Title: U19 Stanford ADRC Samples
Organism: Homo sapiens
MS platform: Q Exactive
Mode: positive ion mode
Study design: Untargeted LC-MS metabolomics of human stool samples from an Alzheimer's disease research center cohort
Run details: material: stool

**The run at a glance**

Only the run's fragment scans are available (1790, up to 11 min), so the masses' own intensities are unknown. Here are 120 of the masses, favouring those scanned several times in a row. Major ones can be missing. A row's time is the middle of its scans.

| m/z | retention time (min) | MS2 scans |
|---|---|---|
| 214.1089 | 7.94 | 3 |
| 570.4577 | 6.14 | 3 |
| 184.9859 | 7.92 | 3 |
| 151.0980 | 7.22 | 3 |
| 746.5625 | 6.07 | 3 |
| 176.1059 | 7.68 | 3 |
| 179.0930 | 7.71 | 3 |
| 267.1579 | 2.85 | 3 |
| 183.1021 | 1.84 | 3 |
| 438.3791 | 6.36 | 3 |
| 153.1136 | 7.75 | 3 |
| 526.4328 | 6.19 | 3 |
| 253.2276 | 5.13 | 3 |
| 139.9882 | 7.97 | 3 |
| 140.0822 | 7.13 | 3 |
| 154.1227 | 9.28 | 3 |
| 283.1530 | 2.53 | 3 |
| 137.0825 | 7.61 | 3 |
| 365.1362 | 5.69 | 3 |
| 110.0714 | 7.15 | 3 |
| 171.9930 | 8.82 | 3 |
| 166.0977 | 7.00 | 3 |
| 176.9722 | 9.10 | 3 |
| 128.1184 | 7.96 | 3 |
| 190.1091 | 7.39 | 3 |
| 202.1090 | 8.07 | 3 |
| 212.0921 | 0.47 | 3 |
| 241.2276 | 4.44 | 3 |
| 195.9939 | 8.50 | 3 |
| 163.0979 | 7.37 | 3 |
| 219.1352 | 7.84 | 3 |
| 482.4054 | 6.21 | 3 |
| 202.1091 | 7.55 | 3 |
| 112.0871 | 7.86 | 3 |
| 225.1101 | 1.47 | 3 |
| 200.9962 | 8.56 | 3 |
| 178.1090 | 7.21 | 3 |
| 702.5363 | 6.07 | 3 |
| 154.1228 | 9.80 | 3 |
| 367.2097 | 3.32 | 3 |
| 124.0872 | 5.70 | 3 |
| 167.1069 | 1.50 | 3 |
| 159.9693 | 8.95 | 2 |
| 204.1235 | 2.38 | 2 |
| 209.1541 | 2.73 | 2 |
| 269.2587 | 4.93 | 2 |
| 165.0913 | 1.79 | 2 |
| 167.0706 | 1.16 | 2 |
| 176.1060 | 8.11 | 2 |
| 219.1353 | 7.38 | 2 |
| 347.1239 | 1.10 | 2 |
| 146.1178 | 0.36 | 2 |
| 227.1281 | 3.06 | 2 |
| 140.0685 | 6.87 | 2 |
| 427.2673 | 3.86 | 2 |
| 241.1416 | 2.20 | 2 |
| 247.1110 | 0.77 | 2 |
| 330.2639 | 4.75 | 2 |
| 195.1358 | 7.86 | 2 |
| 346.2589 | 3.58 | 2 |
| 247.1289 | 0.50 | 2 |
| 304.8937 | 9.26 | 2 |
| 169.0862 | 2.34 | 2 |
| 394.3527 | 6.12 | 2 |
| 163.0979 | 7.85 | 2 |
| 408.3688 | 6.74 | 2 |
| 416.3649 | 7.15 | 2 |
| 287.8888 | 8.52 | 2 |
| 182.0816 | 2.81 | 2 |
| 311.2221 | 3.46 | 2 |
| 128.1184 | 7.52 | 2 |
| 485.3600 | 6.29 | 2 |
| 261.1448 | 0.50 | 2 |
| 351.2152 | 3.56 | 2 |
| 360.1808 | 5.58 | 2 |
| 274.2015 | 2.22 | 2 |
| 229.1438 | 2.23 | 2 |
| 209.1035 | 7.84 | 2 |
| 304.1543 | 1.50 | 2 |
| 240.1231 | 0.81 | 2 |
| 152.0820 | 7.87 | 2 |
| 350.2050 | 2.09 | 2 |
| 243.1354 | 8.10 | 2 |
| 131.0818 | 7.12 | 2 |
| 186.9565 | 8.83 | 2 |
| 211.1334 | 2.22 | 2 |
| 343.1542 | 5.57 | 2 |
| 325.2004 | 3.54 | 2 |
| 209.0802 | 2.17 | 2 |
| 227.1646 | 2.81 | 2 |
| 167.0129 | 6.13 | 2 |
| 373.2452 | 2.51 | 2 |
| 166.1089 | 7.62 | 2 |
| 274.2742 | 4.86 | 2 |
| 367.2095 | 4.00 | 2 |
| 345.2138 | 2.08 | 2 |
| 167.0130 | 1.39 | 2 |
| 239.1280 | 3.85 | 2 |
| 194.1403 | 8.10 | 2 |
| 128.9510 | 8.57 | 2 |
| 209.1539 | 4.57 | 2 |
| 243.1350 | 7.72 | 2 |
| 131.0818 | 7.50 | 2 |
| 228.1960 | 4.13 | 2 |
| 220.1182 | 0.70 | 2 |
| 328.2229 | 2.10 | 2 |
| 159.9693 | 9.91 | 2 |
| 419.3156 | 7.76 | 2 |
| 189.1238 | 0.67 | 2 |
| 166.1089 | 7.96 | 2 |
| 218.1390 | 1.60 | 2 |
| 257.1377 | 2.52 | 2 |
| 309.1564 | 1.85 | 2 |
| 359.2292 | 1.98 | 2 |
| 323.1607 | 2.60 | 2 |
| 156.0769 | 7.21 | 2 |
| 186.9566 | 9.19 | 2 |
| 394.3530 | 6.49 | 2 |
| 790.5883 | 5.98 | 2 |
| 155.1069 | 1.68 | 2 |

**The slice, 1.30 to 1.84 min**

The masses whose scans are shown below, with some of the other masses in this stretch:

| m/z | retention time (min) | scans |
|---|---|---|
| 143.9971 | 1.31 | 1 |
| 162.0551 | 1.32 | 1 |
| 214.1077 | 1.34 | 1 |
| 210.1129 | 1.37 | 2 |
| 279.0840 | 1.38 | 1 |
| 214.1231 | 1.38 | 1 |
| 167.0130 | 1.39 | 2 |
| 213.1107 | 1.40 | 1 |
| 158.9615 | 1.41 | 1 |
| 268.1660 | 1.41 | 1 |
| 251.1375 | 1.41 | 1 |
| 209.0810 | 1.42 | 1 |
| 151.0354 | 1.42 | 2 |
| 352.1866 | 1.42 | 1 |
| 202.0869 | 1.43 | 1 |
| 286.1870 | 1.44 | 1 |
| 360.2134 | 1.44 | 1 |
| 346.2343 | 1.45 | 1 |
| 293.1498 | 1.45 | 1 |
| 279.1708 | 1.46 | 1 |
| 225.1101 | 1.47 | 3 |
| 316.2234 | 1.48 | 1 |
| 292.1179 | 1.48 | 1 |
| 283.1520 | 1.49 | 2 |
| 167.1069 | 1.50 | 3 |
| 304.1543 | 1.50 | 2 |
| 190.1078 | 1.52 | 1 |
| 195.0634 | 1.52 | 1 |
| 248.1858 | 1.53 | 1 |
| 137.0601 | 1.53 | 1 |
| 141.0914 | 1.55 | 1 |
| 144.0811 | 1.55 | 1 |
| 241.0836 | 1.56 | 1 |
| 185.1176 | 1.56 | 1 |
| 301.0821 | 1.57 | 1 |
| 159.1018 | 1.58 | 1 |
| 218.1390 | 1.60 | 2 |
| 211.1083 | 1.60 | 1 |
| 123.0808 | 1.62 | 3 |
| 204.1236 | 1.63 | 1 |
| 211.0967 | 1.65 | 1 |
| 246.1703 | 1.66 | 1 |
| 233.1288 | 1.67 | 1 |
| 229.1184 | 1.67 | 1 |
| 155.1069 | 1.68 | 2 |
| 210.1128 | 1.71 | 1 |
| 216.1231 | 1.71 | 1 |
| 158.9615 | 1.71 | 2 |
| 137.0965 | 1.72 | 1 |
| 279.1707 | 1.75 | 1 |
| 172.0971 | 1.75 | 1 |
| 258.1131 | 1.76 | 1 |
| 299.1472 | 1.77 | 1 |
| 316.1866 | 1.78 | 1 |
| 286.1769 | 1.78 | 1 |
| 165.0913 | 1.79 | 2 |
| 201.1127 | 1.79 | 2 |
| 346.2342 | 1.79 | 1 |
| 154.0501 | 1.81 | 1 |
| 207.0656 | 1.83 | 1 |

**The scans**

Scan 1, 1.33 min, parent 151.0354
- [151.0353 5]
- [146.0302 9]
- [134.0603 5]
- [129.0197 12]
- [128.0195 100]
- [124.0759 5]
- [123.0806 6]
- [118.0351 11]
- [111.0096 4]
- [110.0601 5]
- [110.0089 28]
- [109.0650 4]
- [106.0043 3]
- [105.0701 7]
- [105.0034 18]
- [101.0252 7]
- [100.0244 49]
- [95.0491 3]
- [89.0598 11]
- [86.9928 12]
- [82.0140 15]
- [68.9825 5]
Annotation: Likely magnesium adduct ion: MgC5H7N2O2+. Estimated probability 0.79.

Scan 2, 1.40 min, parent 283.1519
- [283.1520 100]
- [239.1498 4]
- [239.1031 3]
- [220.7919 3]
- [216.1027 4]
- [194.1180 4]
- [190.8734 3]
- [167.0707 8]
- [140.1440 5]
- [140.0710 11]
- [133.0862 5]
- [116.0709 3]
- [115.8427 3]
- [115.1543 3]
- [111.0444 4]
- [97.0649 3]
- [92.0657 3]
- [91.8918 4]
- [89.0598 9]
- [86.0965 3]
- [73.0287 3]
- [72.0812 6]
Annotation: By mass alone: 140.1440 C9H18N+, 133.0862 C6H13O3+, 116.0709 C5H10NO2+, 97.0649 C6H9O+, 89.0598 C4H9O2+, 86.0965 C5H12N+, 73.0287 C3H5O2+, 72.0812 C4H10N+. Formula: undetermined. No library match.

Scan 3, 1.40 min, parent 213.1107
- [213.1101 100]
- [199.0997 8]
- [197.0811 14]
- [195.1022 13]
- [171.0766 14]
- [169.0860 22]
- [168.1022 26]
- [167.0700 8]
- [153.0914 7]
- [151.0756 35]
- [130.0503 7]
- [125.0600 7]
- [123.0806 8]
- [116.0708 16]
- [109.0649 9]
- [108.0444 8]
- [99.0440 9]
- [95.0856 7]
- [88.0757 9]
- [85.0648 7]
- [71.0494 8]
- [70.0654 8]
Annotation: Mass differences fit C2H6O to 167.0700. By mass alone: 171.0766 C7H11N2O3+, 153.0914 C9H13O2+, 125.0600 C7H9O2+, 123.0806 C8H11O+, 109.0649 C7H9O+, 99.0440 C5H7O2+, 95.0856 C7H11+, 88.0757 C4H10NO+, 85.0648 C5H9O+, 71.0494 C4H7O+, 70.0654 C4H8N+. Formula: undetermined. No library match.

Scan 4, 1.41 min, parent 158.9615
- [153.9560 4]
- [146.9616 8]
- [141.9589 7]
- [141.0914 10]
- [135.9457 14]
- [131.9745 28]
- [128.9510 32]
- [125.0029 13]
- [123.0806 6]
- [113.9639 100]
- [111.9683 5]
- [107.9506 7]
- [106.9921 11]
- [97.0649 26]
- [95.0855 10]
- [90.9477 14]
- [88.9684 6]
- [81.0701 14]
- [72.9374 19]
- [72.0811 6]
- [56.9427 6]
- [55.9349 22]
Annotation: Reads as salt cluster ion. Estimated probability 0.80.

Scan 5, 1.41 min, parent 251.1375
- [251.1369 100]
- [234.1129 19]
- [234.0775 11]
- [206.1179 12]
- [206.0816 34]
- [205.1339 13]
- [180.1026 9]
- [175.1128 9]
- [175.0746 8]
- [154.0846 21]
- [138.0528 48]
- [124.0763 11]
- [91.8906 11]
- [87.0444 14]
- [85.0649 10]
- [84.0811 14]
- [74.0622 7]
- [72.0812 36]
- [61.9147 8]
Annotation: Ion C11H20N2NaO3+, likely [M+Na]+ of C11H20N2O3; structure open. A better scan would help confirm this. Estimated probability 0.71.
Structure candidates for C11H20N2O3 [M+Na]+, most likely first:
  Leucylproline, CC(C)CC(N)C(=O)N1CCCC1C(=O)O (18%)
  H-Ile-Pro-OH, CCC(C)C(N)C(=O)N1CCCC1C(=O)O (5%)
  1-(pentylcarbamoyl)pyrrolidine-2-carboxylic acid, CCCCCNC(=O)N1CCCC1C(=O)O (3%)
  none of these (74%)
Annotated peaks:
  72.0812 C4H10N+
  84.0811 C5H10N+
  85.0649 C5H9O+
  87.0444 C4H7O2+
  124.0763 C7H10NO+
  138.0528 C5H9NNaO2+
  154.0846 C6H13NNaO2+ loss of C5H7NO
  180.1026 C10H14NO2+
  251.1369 C11H20N2NaO3+ precursor

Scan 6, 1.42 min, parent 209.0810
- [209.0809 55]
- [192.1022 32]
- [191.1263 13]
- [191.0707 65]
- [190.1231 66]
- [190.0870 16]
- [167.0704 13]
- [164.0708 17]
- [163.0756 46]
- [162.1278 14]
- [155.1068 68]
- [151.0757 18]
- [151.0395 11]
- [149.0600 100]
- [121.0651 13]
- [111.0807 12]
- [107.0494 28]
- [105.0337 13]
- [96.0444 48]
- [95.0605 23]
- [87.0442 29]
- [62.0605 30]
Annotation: Ion formula C11H13O4+; adduct and structure open. A better scan would help confirm this. Estimated probability 0.98.
Annotated peaks:
  87.0442 C4H7O2+
  105.0337 C7H5O+
  107.0494 C7H7O+
  111.0807 C7H11O+ loss of C4H2O3
  121.0651 C8H9O+ loss of C3H4O3
  149.0600 C9H9O2+ loss of C2H4O2
  151.0395 C8H7O3+ loss of C3H6O
  151.0757 C9H11O2+ loss of C2H2O2
  163.0756 C10H11O2+ loss of CH2O2
  167.0704 C9H11O3+ loss of C2H2O
  191.0707 C11H11O3+ loss of H2O
  209.0809 C11H13O4+ precursor

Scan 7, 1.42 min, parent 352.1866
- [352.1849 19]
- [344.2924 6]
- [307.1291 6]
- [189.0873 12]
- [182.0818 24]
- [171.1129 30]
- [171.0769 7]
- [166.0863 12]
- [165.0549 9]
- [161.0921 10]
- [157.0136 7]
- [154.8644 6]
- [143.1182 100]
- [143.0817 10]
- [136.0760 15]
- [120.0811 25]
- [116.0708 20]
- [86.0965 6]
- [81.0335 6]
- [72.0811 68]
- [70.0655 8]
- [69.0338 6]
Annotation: [M+H]+ of C17H25N3O5; a weak lead is Ala-Val-Tyr, CC(N)C(=O)NC(C(=O)NC(Cc1ccc(O)cc1)C(=O)O)C(C)C or something close to it. Estimated probability 0.50. Likely class: Polypeptides.
Annotated peaks:
  69.0338 C4H5O+
  70.0655 C4H8N+
  72.0811 C4H10N+
  81.0335 C5H5O+
  86.0965 C5H12N+
  116.0708 C5H10NO2+
  120.0811 C8H10N+
  136.0760 C8H10NO+
  143.0817 C6H11N2O2+
  143.1182 C7H15N2O+
  157.0136 C6H5O5+
  161.0921 C6H13N2O3+
  165.0549 C9H9O3+
  166.0863 C9H12NO2+
  171.0769 C7H11N2O3+
  171.1129 C8H15N2O2+
  182.0818 C9H12NO3+
  189.0873 C7H13N2O4+
  307.1291 C15H19N2O5+ loss of C2H7N
  352.1849 C17H26N3O5+ precursor

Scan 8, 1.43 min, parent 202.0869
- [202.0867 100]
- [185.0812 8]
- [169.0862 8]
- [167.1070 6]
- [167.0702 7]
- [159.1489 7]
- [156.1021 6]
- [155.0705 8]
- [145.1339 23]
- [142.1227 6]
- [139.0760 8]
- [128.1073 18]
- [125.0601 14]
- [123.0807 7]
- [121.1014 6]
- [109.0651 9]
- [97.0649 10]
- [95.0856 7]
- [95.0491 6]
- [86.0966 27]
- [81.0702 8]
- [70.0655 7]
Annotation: By mass alone: 128.1073 C7H14NO+, 123.0807 C8H11O+, 109.0651 C7H9O+, 95.0491 C6H7O+, 81.0702 C6H9+, 70.0655 C4H8N+. Formula: undetermined. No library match.

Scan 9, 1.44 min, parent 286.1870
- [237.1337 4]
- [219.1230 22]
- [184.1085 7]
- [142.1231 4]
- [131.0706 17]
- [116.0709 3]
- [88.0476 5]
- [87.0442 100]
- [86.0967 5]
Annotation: Ion formula probably C11H28NO7+. Estimated probability 0.71.
Structure candidates for C11H24O7 [M+NH4]+, most likely first:
  COC(O)COCCOCCOCCOCCO (15%)
  none of these (85%)
Annotated peaks:
  87.0442 C4H7O2+
  131.0706 C6H11O3+
  219.1230 C10H19O5+

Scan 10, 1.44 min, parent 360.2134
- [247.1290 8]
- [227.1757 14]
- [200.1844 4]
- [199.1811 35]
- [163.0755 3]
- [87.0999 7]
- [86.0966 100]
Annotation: Ion C16H30N3O6+, likely [M+H]+ of C16H29N3O6; structure open. Estimated probability 0.98.
Structure candidates for C16H29N3O6 [M+H]+, most likely first:
  Ile-Ile-Asp, CCC(C)C(N)C(=O)NC(C(=O)NC(CC(=O)O)C(=O)O)C(C)CC (11%)
  Ile-Leu-Asp, CCC(C)C(N)C(=O)NC(CC(C)C)C(=O)NC(CC(=O)O)C(=O)O (9%)
  Leu-Ile-Asp, CCC(C)C(NC(=O)C(N)CC(C)C)C(=O)NC(CC(=O)O)C(=O)O (8%)
  Leu-Leu-Asp, CC(C)CC(N)C(=O)NC(CC(C)C)C(=O)NC(CC(=O)O)C(=O)O (6%)
  none of these (66%)
Annotated peaks:
  86.0966 C5H12N+
  199.1811 C11H23N2O+
  227.1757 C12H23N2O2+
  247.1290 C10H19N2O5+

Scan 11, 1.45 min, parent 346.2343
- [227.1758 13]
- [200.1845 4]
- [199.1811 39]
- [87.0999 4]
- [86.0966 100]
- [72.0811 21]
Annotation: [M+H]+ of C16H31N3O5; a weak lead is Leu-Leu-Thr, CC(C)CC(N)C(=O)NC(CC(C)C)C(=O)NC(C(=O)O)C(C)O or something close to it. Estimated probability 0.50. Likely class: Polypeptides.
Annotated peaks:
  72.0811 C4H10N+
  86.0966 C5H12N+
  199.1811 C11H23N2O+
  227.1758 C12H23N2O2+

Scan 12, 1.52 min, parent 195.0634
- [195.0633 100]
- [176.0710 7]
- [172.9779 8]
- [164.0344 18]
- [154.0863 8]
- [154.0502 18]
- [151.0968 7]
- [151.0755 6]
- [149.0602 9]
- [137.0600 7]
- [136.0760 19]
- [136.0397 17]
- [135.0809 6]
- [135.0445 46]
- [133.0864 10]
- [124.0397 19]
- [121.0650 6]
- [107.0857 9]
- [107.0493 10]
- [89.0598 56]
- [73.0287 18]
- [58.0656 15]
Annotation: Ion formula probably C8H12NaO4+. Another ion of the same compound would help confirm this.

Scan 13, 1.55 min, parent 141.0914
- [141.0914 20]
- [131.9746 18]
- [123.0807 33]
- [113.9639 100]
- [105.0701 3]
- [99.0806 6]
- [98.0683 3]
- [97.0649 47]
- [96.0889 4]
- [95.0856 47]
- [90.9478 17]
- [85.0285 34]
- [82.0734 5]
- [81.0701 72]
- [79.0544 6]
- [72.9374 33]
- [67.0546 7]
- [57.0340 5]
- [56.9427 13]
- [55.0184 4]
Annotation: Ion formula C8H13O2+; adduct and structure open. Estimated probability 1.00.
Annotated peaks:
  55.0184 C3H3O+ loss of C5H10O
  57.0340 C3H5O+ loss of C5H8O
  67.0546 C5H7+ loss of C3H6O2
  79.0544 C6H7+ loss of C2H6O2
  81.0701 C6H9+ loss of C2H4O2
  85.0285 C4H5O2+ loss of C4H8
  95.0856 C7H11+ loss of CH2O2
  97.0649 C6H9O+ loss of C2H4O
  99.0806 C6H11O+ loss of C2H2O
  123.0807 C8H11O+ loss of H2O
  141.0914 C8H13O2+ precursor

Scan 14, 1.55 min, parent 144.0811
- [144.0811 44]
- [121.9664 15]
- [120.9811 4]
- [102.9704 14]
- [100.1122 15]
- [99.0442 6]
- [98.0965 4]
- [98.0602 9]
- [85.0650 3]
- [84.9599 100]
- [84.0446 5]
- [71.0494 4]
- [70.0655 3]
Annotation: Ion formula probably C10H10N+. A better scan would help confirm this. Some main peaks are unassigned, so the spectrum may be mixed.

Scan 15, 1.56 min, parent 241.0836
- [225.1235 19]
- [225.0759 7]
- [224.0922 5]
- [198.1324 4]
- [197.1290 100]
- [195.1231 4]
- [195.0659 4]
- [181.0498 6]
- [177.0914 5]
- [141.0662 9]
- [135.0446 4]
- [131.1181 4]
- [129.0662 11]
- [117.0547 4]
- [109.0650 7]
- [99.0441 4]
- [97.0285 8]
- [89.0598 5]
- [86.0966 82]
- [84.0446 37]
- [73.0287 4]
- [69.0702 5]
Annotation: By mass alone: 141.0662 C6H9N2O2+, 129.0662 C5H9N2O2+, 109.0650 C7H9O+, 97.0285 C5H5O2+, 89.0598 C4H9O2+, 86.0966 C5H12N+, 84.0446 C4H6NO+, 69.0702 C5H9+. Formula: undetermined. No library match.

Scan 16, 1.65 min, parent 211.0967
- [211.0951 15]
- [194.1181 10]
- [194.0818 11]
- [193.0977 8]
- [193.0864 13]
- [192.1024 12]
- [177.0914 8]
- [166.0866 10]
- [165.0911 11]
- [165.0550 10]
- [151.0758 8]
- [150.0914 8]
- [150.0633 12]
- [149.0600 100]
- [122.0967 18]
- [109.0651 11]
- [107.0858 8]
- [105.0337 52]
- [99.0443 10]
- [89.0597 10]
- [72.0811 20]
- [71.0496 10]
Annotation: Ion formula C11H15O4+; adduct and structure open. Estimated probability 0.99.
Structure candidates for C11H14O4 [M+H]+, most likely first:
  2-(2-Hydroxyethoxy)ethyl benzoate, O=C(OCCOCCO)c1ccccc1 (14%)
  none of these (86%)
Annotated peaks:
  71.0496 C4H7O+
  89.0597 C4H9O2+
  99.0443 C5H7O2+
  105.0337 C7H5O+
  107.0858 C8H11+
  109.0651 C7H9O+
  149.0600 C9H9O2+ loss of C2H6O2
  151.0758 C9H11O2+ loss of C2H4O2
  165.0550 C9H9O3+ loss of C2H6O
  165.0911 C10H13O2+ loss of CH2O2
  193.0864 C11H13O3+ loss of H2O
  211.0951 C11H15O4+ precursor

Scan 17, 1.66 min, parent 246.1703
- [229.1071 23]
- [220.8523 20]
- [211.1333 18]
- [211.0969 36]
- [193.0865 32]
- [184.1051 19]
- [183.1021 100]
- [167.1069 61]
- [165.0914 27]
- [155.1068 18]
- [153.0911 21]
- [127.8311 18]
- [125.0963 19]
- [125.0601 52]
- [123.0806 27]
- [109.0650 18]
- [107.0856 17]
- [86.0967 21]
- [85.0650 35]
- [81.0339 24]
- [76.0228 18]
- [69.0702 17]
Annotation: Ion formula C12H24NO4+; adduct and structure open. Estimated probability 0.98.
Annotated peaks:
  69.0702 C5H9+
  81.0339 C5H5O+
  85.0650 C5H9O+
  107.0856 C8H11+
  109.0650 C7H9O+
  123.0806 C8H11O+
  125.0601 C7H9O2+
  125.0963 C8H13O+
  153.0911 C9H13O2+
  155.1068 C9H15O2+ loss of C3H9NO2
  165.0914 C10H13O2+
  167.1069 C10H15O2+
  183.1021 C10H15O3+
  211.1333 C12H19O3+ loss of H2O + NH3

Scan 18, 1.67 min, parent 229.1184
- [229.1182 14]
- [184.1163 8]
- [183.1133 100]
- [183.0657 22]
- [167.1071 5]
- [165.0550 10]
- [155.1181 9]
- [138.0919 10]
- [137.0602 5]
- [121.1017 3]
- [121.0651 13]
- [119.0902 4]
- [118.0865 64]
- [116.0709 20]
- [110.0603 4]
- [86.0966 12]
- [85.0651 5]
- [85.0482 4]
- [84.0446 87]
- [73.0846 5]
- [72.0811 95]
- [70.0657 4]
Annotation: Ion formula C10H17N2O4+; adduct and structure open. Estimated probability 1.00. Likely class: Carboxylic acids and derivatives.
Structure candidates for C10H16N2O4 [M+H]+, most likely first:
  Pyroglutamylvaline, CC(C)C(NC(=O)C1CCC(=O)N1)C(=O)O (29%)
  3-(3,6-dioxo-5-propan-2-ylpiperazin-2-yl)propanoic acid, CC(C)C1NC(=O)C(CCC(=O)O)NC1=O (7%)
  none of these (64%)
Annotated peaks:
  70.0657 C4H8N+
  72.0811 C4H10N+
  84.0446 C4H6NO+
  85.0651 C5H9O+
  86.0966 C5H12N+
  110.0603 C6H8NO+
  116.0709 C5H10NO2+
  118.0865 C5H12NO2+
  121.0651 C8H9O+
  137.0602 C8H9O2+ loss of C2H8N2O2
  138.0919 C8H12NO+ loss of C2H5NO3
  155.1181 C8H15N2O+ loss of C2H2O3
  165.0550 C9H9O3+
  183.0657 C9H11O4+ loss of CH6N2
  183.1133 C9H15N2O2+ loss of CH2O2
  229.1182 C10H17N2O4+ precursor

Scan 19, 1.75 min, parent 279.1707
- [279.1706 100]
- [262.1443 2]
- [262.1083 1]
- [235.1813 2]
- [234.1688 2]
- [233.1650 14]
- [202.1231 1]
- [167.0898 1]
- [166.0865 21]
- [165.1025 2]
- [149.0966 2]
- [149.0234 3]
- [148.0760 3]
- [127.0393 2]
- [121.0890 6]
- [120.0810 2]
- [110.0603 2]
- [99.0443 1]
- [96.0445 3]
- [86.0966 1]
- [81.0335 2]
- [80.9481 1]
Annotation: Ion C15H23N2O3+, likely [M+H]+ of C15H22N2O3; structure open. Estimated probability 0.84.
Annotated peaks:
  81.0335 C5H5O+
  86.0966 C5H12N+
  96.0445 C5H6NO+
  99.0443 C5H7O2+
  110.0603 C6H8NO+
  120.0810 C8H10N+
  121.0890 C8H11N+•
  127.0393 C6H7O3+
  148.0760 C9H10NO+
  149.0234 C8H5O3+
  149.0966 C10H13O+
  165.1025 C9H13N2O+
  166.0865 C9H12NO2+
  202.1231 C13H16NO+ loss of C2H7NO2
  233.1650 C14H21N2O+ loss of CH2O2
  235.1813 C14H23N2O+ loss of CO2
  262.1443 C15H20NO3+ loss of NH3
  279.1706 C15H23N2O3+ precursor

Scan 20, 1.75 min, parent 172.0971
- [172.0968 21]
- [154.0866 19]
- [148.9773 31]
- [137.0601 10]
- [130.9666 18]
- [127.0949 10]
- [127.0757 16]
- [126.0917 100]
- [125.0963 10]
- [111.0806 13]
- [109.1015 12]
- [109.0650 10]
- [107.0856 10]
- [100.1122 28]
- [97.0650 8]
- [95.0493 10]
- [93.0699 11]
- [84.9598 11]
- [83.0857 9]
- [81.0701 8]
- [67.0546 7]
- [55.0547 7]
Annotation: Ion formula C8H14NO3+; adduct and structure open. Estimated probability 0.98.
Annotated peaks:
  55.0547 C4H7+
  67.0546 C5H7+
  81.0701 C6H9+ loss of C2H5NO3
  83.0857 C6H11+ loss of C2H3NO3
  93.0699 C7H9+ loss of CH5NO3
  95.0493 C6H7O+ loss of C2H7NO2
  97.0650 C6H9O+ loss of C2H5NO2
  100.1122 C6H14N+ loss of C2O3
  109.0650 C7H9O+ loss of CH5NO2
  111.0806 C7H11O+ loss of CH3NO2
  126.0917 C7H12NO+ loss of CH2O2
  127.0757 C7H11O2+ loss of CH3NO
  137.0601 C8H9O2+ loss of H2O + NH3
  154.0866 C8H12NO2+ loss of H2O
  172.0968 C8H14NO3+ precursor

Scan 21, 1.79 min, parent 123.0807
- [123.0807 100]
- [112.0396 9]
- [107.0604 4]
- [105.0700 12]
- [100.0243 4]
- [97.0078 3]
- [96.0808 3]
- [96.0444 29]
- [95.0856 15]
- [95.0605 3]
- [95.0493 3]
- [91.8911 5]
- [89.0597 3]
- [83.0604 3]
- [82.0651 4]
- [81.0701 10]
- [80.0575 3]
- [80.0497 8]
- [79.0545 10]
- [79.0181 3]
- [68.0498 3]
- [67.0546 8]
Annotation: Ion formula C8H11O+; adduct and structure open.

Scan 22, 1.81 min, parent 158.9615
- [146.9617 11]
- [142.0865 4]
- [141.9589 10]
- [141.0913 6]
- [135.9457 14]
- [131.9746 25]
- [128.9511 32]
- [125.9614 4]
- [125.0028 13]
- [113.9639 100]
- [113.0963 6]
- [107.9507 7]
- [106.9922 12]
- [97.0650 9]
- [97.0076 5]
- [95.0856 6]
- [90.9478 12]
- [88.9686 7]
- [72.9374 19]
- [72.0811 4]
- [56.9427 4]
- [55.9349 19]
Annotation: Reads as salt cluster ion. Estimated probability 0.80.

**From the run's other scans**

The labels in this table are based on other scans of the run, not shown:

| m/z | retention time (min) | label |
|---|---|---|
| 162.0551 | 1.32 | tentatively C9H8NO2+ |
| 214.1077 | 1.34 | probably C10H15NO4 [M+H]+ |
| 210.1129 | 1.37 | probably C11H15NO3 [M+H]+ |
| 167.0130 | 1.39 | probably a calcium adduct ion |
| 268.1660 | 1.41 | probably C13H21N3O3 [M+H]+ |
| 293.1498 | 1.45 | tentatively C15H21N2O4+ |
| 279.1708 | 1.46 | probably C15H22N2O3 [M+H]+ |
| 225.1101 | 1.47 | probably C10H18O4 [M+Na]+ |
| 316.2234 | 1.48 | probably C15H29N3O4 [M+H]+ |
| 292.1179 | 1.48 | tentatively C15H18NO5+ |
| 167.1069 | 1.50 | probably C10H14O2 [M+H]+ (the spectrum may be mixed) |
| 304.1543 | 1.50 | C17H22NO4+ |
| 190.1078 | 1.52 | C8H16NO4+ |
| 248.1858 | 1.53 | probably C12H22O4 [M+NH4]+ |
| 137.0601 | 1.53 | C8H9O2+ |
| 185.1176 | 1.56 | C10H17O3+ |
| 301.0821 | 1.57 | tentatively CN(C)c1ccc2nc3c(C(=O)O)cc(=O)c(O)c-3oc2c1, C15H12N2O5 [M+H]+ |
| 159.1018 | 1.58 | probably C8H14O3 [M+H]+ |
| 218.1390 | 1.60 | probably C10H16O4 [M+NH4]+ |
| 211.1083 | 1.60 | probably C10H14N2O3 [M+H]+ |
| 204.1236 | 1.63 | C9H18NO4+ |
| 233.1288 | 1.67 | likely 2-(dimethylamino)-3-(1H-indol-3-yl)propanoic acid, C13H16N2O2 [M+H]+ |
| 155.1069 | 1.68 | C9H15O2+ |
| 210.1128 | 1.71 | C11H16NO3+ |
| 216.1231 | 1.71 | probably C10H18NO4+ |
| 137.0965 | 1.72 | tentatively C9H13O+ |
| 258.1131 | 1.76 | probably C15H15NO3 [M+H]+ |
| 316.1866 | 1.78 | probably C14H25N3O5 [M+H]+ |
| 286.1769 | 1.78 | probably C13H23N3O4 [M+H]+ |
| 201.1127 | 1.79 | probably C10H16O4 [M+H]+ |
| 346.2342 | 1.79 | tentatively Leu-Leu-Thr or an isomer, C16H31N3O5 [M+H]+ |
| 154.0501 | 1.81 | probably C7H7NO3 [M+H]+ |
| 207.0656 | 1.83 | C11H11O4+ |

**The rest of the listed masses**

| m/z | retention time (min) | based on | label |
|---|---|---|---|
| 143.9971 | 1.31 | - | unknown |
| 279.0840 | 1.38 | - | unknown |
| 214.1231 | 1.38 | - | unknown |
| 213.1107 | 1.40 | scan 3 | unknown |
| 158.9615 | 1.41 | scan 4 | probably a salt cluster ion |
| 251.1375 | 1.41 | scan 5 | probably C11H20N2O3 [M+Na]+ |
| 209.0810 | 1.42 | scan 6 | probably C11H13O4+ |
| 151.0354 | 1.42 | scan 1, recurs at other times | probably a magnesium adduct ion (perhaps background, or a peak's tail) |
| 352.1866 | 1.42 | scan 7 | tentatively Ala-Val-Tyr or an isomer, C17H25N3O5 [M+H]+ |
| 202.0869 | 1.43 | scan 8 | unknown |
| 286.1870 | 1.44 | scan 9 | tentatively C11H28NO7+ |
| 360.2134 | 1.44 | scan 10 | probably C16H29N3O6 [M+H]+ |
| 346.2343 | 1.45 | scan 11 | tentatively Leu-Leu-Thr or an isomer, C16H31N3O5 [M+H]+ |
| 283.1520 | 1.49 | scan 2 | unknown |
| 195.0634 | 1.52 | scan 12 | tentatively C8H12NaO4+ |
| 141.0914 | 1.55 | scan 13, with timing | probably [M+H-H2O]+ of the molecule that gives 159.1018 (C8H14O3) |
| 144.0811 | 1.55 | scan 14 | tentatively C10H10N+ (the spectrum may be mixed) |
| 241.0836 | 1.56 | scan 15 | unknown |
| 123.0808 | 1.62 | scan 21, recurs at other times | probably C8H11O+ (perhaps background, or a peak's tail) |
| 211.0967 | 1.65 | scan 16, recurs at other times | C11H15O4+ (perhaps background, or a peak's tail) |
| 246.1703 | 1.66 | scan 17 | C12H24NO4+ |
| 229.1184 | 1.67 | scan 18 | C10H17N2O4+ |
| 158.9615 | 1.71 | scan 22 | probably a salt cluster ion |
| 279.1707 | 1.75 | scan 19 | probably C15H22N2O3 [M+H]+ |
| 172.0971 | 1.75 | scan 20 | C8H14NO3+ |
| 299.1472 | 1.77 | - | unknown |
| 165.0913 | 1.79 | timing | probably [M+H-2H2O]+ of the molecule that gives 201.1127 (C10H16O4) |

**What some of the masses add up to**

- At 1.58 min, 2 masses probably come from one molecule, C8H14O3: 159.1018 [M+H]+ and 141.0914 [M+H-H2O]+.
- At 1.79 min, 2 masses probably come from one molecule, C10H16O4: 201.1127 [M+H]+ and 165.0913 [M+H-2H2O]+.